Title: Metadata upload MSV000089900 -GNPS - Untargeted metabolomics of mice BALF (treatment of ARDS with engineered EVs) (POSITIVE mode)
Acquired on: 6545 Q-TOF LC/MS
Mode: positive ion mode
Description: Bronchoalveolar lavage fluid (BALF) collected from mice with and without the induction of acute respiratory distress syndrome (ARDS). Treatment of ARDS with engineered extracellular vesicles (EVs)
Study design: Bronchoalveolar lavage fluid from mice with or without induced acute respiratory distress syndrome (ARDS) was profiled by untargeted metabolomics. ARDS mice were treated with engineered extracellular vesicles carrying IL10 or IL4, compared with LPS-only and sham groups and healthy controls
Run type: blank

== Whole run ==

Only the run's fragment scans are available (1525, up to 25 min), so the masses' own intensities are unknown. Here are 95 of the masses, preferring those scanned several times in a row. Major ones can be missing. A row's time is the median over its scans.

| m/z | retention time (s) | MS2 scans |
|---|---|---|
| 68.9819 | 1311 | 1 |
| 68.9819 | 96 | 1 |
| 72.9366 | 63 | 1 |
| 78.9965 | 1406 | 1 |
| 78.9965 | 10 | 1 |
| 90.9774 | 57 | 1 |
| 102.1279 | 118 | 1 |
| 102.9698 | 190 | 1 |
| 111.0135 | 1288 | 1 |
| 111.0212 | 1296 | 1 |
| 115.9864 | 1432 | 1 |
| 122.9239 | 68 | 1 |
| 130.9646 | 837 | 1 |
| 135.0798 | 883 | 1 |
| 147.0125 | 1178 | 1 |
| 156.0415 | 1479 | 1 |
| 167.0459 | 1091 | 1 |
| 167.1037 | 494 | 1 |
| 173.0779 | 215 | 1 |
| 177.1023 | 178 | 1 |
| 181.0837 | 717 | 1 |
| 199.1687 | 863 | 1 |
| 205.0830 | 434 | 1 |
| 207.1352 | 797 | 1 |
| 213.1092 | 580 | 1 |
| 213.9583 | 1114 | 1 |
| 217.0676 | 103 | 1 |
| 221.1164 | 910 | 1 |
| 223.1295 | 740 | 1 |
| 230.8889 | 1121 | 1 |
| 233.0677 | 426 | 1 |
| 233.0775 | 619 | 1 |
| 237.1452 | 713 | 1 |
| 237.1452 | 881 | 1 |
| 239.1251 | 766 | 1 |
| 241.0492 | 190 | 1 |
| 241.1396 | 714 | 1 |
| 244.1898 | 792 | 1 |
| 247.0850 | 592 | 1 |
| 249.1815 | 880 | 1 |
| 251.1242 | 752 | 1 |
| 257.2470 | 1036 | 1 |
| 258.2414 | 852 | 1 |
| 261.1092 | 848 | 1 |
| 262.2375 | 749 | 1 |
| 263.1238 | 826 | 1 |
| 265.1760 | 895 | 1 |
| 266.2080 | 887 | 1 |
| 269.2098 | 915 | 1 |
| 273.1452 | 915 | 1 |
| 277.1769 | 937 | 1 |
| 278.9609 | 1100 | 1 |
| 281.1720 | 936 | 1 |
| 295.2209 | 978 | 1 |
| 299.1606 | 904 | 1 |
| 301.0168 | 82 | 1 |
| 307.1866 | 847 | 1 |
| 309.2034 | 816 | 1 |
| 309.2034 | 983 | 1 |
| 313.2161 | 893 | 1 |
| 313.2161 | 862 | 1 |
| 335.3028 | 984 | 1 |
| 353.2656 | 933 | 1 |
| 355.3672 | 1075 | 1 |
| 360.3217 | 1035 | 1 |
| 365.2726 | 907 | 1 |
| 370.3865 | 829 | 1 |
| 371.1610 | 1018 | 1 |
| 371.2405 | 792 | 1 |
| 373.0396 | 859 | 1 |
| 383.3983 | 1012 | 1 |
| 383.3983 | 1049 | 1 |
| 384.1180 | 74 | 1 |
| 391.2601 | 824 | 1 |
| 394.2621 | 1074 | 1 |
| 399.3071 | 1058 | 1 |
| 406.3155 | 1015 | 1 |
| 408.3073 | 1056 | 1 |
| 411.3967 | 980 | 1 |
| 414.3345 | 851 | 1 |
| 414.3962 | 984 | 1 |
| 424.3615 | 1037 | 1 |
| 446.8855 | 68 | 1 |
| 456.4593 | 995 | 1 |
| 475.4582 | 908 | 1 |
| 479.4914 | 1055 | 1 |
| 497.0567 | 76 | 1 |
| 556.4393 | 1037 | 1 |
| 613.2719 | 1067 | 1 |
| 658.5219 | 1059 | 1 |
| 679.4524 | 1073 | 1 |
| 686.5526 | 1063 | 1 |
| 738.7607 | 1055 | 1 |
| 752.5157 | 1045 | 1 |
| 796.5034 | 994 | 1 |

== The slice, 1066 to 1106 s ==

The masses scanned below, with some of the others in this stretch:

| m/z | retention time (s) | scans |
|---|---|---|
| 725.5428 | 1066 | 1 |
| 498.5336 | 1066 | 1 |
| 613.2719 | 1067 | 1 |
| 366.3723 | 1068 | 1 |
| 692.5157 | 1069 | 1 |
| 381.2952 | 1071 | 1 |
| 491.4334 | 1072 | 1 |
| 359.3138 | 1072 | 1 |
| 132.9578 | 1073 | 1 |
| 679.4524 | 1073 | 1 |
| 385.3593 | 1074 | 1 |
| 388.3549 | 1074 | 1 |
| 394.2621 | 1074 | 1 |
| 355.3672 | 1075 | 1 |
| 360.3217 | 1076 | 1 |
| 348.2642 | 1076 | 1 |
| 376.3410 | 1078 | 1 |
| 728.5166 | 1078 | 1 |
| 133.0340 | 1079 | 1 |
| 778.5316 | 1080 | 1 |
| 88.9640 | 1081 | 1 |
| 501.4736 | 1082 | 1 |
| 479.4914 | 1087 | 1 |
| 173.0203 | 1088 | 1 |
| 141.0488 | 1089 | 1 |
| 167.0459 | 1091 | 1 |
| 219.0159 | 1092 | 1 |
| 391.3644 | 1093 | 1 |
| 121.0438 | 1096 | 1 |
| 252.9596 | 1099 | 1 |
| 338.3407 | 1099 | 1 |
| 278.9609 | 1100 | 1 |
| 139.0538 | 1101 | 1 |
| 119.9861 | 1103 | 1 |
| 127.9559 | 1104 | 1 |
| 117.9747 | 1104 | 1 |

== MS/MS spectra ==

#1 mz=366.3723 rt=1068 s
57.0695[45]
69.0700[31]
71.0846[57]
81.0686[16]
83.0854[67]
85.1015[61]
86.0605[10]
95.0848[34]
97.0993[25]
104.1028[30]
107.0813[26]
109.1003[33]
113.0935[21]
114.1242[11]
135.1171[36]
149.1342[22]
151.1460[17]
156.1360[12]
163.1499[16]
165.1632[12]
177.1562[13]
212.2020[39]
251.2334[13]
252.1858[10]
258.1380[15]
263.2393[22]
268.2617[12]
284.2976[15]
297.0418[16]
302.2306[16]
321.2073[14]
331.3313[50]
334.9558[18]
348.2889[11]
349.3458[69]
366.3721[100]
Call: Tentatively the lipid FA 24:1 amide (C24H47NO, [M+H]+).
Peak assignments:
  366.3721 = C24H48NO+ precursor
  349.3458 = C24H45O+ loss of NH3
  284.2976 = C18H38NO+ loss of C6H10
  268.2617 = C17H34NO+ loss of C7H14
  212.2020 = C13H26NO+ loss of C11H22
  165.1632 = C12H21+
  163.1499 = C12H19+
  149.1342 = C11H17+
  135.1171 = C10H15+
  109.1003 = C8H13+
  97.0993 = C7H13+
  95.0848 = C7H11+
  86.0605 = C4H8NO+
  85.1015 = C6H13+
  83.0854 = C6H11+
  81.0686 = C6H9+
  71.0846 = C5H11+
  69.0700 = C5H9+
  57.0695 = C4H9+

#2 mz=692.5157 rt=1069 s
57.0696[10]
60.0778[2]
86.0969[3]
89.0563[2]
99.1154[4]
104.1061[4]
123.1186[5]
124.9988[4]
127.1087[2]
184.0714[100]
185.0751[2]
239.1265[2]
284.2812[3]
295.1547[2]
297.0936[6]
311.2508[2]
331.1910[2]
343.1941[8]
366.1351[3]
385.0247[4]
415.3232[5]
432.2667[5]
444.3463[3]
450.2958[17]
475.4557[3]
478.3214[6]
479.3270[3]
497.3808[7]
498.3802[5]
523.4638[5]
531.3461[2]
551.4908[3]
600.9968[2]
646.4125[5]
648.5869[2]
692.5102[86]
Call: Not annotated.

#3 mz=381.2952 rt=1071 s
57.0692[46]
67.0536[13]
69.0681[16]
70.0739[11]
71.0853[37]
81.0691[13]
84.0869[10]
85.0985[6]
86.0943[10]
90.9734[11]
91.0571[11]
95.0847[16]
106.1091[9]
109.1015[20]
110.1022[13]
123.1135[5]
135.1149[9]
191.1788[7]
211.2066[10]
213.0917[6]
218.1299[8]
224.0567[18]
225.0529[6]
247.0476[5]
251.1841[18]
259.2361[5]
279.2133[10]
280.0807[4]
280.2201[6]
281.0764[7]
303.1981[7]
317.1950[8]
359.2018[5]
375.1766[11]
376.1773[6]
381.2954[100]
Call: No confident match or formula.

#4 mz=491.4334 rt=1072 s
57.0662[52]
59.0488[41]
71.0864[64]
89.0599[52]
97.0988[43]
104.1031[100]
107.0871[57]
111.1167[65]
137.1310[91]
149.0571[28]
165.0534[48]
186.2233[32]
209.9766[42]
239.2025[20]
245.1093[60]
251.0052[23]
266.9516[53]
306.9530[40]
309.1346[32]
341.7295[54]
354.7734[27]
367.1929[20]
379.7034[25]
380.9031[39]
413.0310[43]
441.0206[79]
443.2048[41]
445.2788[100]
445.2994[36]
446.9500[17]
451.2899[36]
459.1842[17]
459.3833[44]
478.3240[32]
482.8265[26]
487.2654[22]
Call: Not annotated.

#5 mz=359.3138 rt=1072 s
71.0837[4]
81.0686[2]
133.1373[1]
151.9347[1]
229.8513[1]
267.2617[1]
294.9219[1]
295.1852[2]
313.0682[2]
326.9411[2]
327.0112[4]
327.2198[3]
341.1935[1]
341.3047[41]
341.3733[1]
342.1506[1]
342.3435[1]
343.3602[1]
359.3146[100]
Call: Tentatively the lipid MG 18:0 (C21H42O4, [M+H]+).
Peak assignments:
  359.3146 = C21H43O4+ precursor
  341.3047 = C21H41O3+ loss of H2O
  81.0686 = C6H9+
  71.0837 = C5H11+

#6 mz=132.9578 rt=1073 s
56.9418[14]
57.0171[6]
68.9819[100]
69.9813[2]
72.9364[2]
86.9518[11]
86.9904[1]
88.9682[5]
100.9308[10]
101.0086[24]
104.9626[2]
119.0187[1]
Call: Reads as inorganic or metal-containing ion.

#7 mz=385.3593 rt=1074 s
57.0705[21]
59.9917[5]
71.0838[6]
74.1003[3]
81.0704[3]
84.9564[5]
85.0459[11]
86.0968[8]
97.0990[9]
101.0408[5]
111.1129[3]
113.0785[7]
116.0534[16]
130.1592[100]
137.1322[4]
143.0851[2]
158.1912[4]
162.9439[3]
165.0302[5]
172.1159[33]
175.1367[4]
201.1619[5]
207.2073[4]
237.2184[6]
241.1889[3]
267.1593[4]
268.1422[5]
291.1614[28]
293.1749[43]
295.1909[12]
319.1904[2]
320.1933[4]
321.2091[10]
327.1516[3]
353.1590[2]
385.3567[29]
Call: C23H49N2S+; most likely C23H48N2S as [M+H]+. No structure assigned. Class: Thioureas. A better scan would help confirm this.
Possible structures for C23H48N2S [M+H]+ (probability):
  CCCCCCCCCCCCCCNC(=S)N(CCCC)CCCC (in silico), p=18%
  other, p=82%
Peak assignments:
  385.3567 = C23H49N2S+ precursor
  172.1159 = C9H18NS+
  158.1912 = C10H24N+
  137.1322 = C10H17+
  130.1592 = C8H20N+
  116.0534 = C5H10NS+
  101.0408 = C5H9S+
  86.0968 = C5H12N+
  71.0838 = C5H11+
  59.9917 = CH2NS+
  57.0705 = C4H9+

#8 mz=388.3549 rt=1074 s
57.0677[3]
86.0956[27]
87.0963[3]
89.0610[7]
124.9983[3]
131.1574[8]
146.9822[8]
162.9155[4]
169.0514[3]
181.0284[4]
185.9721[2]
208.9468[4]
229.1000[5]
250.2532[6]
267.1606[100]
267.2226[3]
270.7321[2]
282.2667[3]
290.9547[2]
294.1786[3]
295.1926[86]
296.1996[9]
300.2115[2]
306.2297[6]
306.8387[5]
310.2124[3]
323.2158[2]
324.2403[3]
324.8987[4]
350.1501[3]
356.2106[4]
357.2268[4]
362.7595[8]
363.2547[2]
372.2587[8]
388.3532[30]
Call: Best ion formula, uncertain: C24H47NNaO+. Another ion of the same compound would help confirm this. Much of the strong signal is not assigned to this ion.

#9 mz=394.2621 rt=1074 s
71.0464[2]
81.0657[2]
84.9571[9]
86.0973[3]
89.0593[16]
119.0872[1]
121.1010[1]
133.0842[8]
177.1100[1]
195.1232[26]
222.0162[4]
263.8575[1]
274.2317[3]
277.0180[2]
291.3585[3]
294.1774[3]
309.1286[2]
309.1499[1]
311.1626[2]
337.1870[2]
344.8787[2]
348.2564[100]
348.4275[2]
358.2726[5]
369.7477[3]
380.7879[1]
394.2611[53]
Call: Precursor loses CH2O2 to 348.2564. Candidate ion formulas, none certain: C22H36NO5+, score 0.52. If right, neutral C22H35NO5, [M+H]+. Under C22H36NO5+: peaks explained: 348.2564 C21H34NO3+, 195.1232 C8H19O5+.

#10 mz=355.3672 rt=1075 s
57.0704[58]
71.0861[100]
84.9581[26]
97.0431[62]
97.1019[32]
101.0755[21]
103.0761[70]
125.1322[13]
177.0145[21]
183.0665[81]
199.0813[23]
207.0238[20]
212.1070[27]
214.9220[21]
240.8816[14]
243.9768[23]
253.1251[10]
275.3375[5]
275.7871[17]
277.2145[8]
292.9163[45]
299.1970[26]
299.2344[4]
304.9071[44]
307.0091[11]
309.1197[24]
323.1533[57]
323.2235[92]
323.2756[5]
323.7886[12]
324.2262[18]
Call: Unknown.

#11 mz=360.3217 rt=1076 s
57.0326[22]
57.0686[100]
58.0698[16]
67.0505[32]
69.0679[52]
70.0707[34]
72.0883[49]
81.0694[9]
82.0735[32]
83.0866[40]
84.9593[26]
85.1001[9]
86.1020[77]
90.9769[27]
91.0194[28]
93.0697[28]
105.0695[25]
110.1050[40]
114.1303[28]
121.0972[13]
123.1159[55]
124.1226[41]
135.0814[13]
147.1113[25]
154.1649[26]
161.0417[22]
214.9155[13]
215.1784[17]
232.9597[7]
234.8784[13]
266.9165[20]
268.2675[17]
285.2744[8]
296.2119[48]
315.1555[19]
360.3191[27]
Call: Best ion formula, uncertain: C22H43NNaO+. Another ion of the same compound would help confirm this. Much of the strong signal is not assigned to this ion.

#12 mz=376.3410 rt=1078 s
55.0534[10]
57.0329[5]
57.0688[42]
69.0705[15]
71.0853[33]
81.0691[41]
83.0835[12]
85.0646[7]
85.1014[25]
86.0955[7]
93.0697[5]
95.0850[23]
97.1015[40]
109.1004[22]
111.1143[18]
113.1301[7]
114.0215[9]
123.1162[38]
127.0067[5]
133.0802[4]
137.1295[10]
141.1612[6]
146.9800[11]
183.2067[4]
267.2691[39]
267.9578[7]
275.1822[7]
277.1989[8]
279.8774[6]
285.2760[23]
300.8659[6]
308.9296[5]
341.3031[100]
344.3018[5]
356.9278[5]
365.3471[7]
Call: Composition C21H46NO4+; not identified further.
Peak assignments:
  341.3031 = C21H41O3+ loss of H2O + NH3
  285.2760 = C18H37O2+ loss of C3H9NO2
  267.2691 = C18H35O+
  123.1162 = C9H15+
  109.1004 = C8H13+
  97.1015 = C7H13+
  95.0850 = C7H11+
  93.0697 = C7H9+
  85.1014 = C6H13+
  85.0646 = C5H9O+
  81.0691 = C6H9+
  71.0853 = C5H11+
  69.0705 = C5H9+
  57.0688 = C4H9+
  57.0329 = C3H5O+
  55.0534 = C4H7+

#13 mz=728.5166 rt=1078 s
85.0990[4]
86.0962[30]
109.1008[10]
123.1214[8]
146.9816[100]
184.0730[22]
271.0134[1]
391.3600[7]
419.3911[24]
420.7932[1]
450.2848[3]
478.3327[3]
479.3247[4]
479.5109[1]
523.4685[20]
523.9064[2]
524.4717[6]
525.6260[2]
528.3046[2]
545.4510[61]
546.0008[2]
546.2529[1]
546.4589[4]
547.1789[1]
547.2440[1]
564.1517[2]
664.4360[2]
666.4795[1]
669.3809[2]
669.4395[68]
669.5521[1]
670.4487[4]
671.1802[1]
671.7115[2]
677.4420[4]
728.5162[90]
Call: C38H76NNaO8P+; most likely C38H76NO8P as [M+Na]+. No structure assigned. Class: Glycerophospholipids.
Peak assignments:
  728.5162 = C38H76NNaO8P+ precursor
  669.4395 = C35H67NaO8P+ loss of C3H9N
  419.3911 = C28H51O2+
  391.3600 = C26H47O2+
  146.9816 = C2H5NaO4P+
  109.1008 = C8H13+
  86.0962 = C5H12N+

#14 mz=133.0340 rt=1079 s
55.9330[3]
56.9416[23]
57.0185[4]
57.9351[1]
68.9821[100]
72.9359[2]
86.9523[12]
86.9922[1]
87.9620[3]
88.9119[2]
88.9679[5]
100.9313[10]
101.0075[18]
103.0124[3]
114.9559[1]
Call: Probably not a sample metabolite as such: magnesium adduct ion, MgC3H9O4+.

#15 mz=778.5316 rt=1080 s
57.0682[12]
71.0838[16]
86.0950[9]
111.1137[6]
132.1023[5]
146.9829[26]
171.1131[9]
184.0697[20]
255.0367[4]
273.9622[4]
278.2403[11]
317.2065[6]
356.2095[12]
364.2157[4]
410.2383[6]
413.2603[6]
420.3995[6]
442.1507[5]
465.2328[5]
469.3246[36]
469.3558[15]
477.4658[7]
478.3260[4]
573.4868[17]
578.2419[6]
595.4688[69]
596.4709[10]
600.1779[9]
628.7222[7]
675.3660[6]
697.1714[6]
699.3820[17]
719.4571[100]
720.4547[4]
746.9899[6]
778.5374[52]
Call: Precursor loses C3H9N to 719.4571.

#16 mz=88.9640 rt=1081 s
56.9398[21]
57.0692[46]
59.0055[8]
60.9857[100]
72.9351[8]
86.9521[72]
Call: Reads as inorganic or metal-containing ion.

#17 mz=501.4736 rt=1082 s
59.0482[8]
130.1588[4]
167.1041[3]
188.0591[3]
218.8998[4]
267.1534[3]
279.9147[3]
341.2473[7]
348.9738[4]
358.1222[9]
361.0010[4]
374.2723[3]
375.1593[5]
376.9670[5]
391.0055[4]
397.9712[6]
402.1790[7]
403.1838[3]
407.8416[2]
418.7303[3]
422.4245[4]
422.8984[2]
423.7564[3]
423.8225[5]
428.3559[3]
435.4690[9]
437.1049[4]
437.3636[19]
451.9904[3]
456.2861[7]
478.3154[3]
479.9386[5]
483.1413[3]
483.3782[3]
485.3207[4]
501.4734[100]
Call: No annotation.

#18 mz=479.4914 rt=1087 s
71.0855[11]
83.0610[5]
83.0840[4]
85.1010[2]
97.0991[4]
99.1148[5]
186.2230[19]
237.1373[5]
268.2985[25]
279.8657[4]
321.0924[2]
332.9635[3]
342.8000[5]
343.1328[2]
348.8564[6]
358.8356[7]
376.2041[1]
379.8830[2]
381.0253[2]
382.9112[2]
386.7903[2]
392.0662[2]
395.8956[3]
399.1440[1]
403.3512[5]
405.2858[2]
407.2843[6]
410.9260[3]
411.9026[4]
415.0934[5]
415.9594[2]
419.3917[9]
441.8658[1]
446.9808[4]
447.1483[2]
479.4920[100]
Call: Candidate ion formulas, none certain: C31H63N2O+, score 0.09.

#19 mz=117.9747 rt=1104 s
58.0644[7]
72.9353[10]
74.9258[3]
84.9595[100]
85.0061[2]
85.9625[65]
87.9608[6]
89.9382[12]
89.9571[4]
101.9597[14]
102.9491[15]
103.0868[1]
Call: Reads as inorganic or metal-containing ion.

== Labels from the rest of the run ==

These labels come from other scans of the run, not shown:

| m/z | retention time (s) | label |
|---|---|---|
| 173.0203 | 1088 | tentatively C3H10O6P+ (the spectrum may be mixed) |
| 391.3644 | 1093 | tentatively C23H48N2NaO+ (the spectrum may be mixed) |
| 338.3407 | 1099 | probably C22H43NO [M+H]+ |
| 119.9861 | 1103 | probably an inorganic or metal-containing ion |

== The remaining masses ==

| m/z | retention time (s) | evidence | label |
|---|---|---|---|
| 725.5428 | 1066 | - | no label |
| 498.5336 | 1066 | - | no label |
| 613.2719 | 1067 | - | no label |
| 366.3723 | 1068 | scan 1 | tentatively FA 24:1 amide, C24H47NO [M+H]+, usually a lab contaminant |
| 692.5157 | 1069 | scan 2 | no label |
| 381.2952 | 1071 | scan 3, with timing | probably [M+Na]+ of the molecule that gives 359.3138 (tentatively MG 18:0) |
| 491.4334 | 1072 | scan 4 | no label |
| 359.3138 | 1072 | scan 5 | tentatively MG 18:0, C21H42O4 [M+H]+ |
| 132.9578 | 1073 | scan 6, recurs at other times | probably an inorganic or metal-containing ion (perhaps background, or a peak's tail) |
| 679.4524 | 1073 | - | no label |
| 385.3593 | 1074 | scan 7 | probably C23H48N2S [M+H]+ |
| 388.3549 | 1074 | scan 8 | tentatively C24H47NNaO+ (the spectrum may be mixed) |
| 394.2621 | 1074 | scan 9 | no label |
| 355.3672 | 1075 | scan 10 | no label |
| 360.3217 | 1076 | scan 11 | tentatively C22H43NNaO+ (the spectrum may be mixed) |
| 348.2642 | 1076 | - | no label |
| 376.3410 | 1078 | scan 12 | C21H46NO4+ |
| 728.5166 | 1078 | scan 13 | probably C38H76NO8P [M+Na]+ |
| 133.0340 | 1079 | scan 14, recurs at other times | probably a magnesium adduct ion (perhaps background, or a peak's tail) |
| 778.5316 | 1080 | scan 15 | no label |
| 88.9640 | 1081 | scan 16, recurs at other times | probably an inorganic or metal-containing ion (perhaps background, or a peak's tail) |
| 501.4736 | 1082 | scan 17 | no label |
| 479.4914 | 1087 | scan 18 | no label |
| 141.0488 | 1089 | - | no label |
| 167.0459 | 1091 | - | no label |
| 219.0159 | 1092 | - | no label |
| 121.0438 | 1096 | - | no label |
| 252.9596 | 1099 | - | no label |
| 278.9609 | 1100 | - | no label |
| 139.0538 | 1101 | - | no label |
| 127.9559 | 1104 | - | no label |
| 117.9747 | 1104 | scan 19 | probably an inorganic or metal-containing ion |

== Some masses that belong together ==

- At 1072 s, 2 masses probably come from one molecule, tentatively MG 18:0 (C21H42O4): 359.3138 [M+H]+ and 381.2952 [M+Na]+.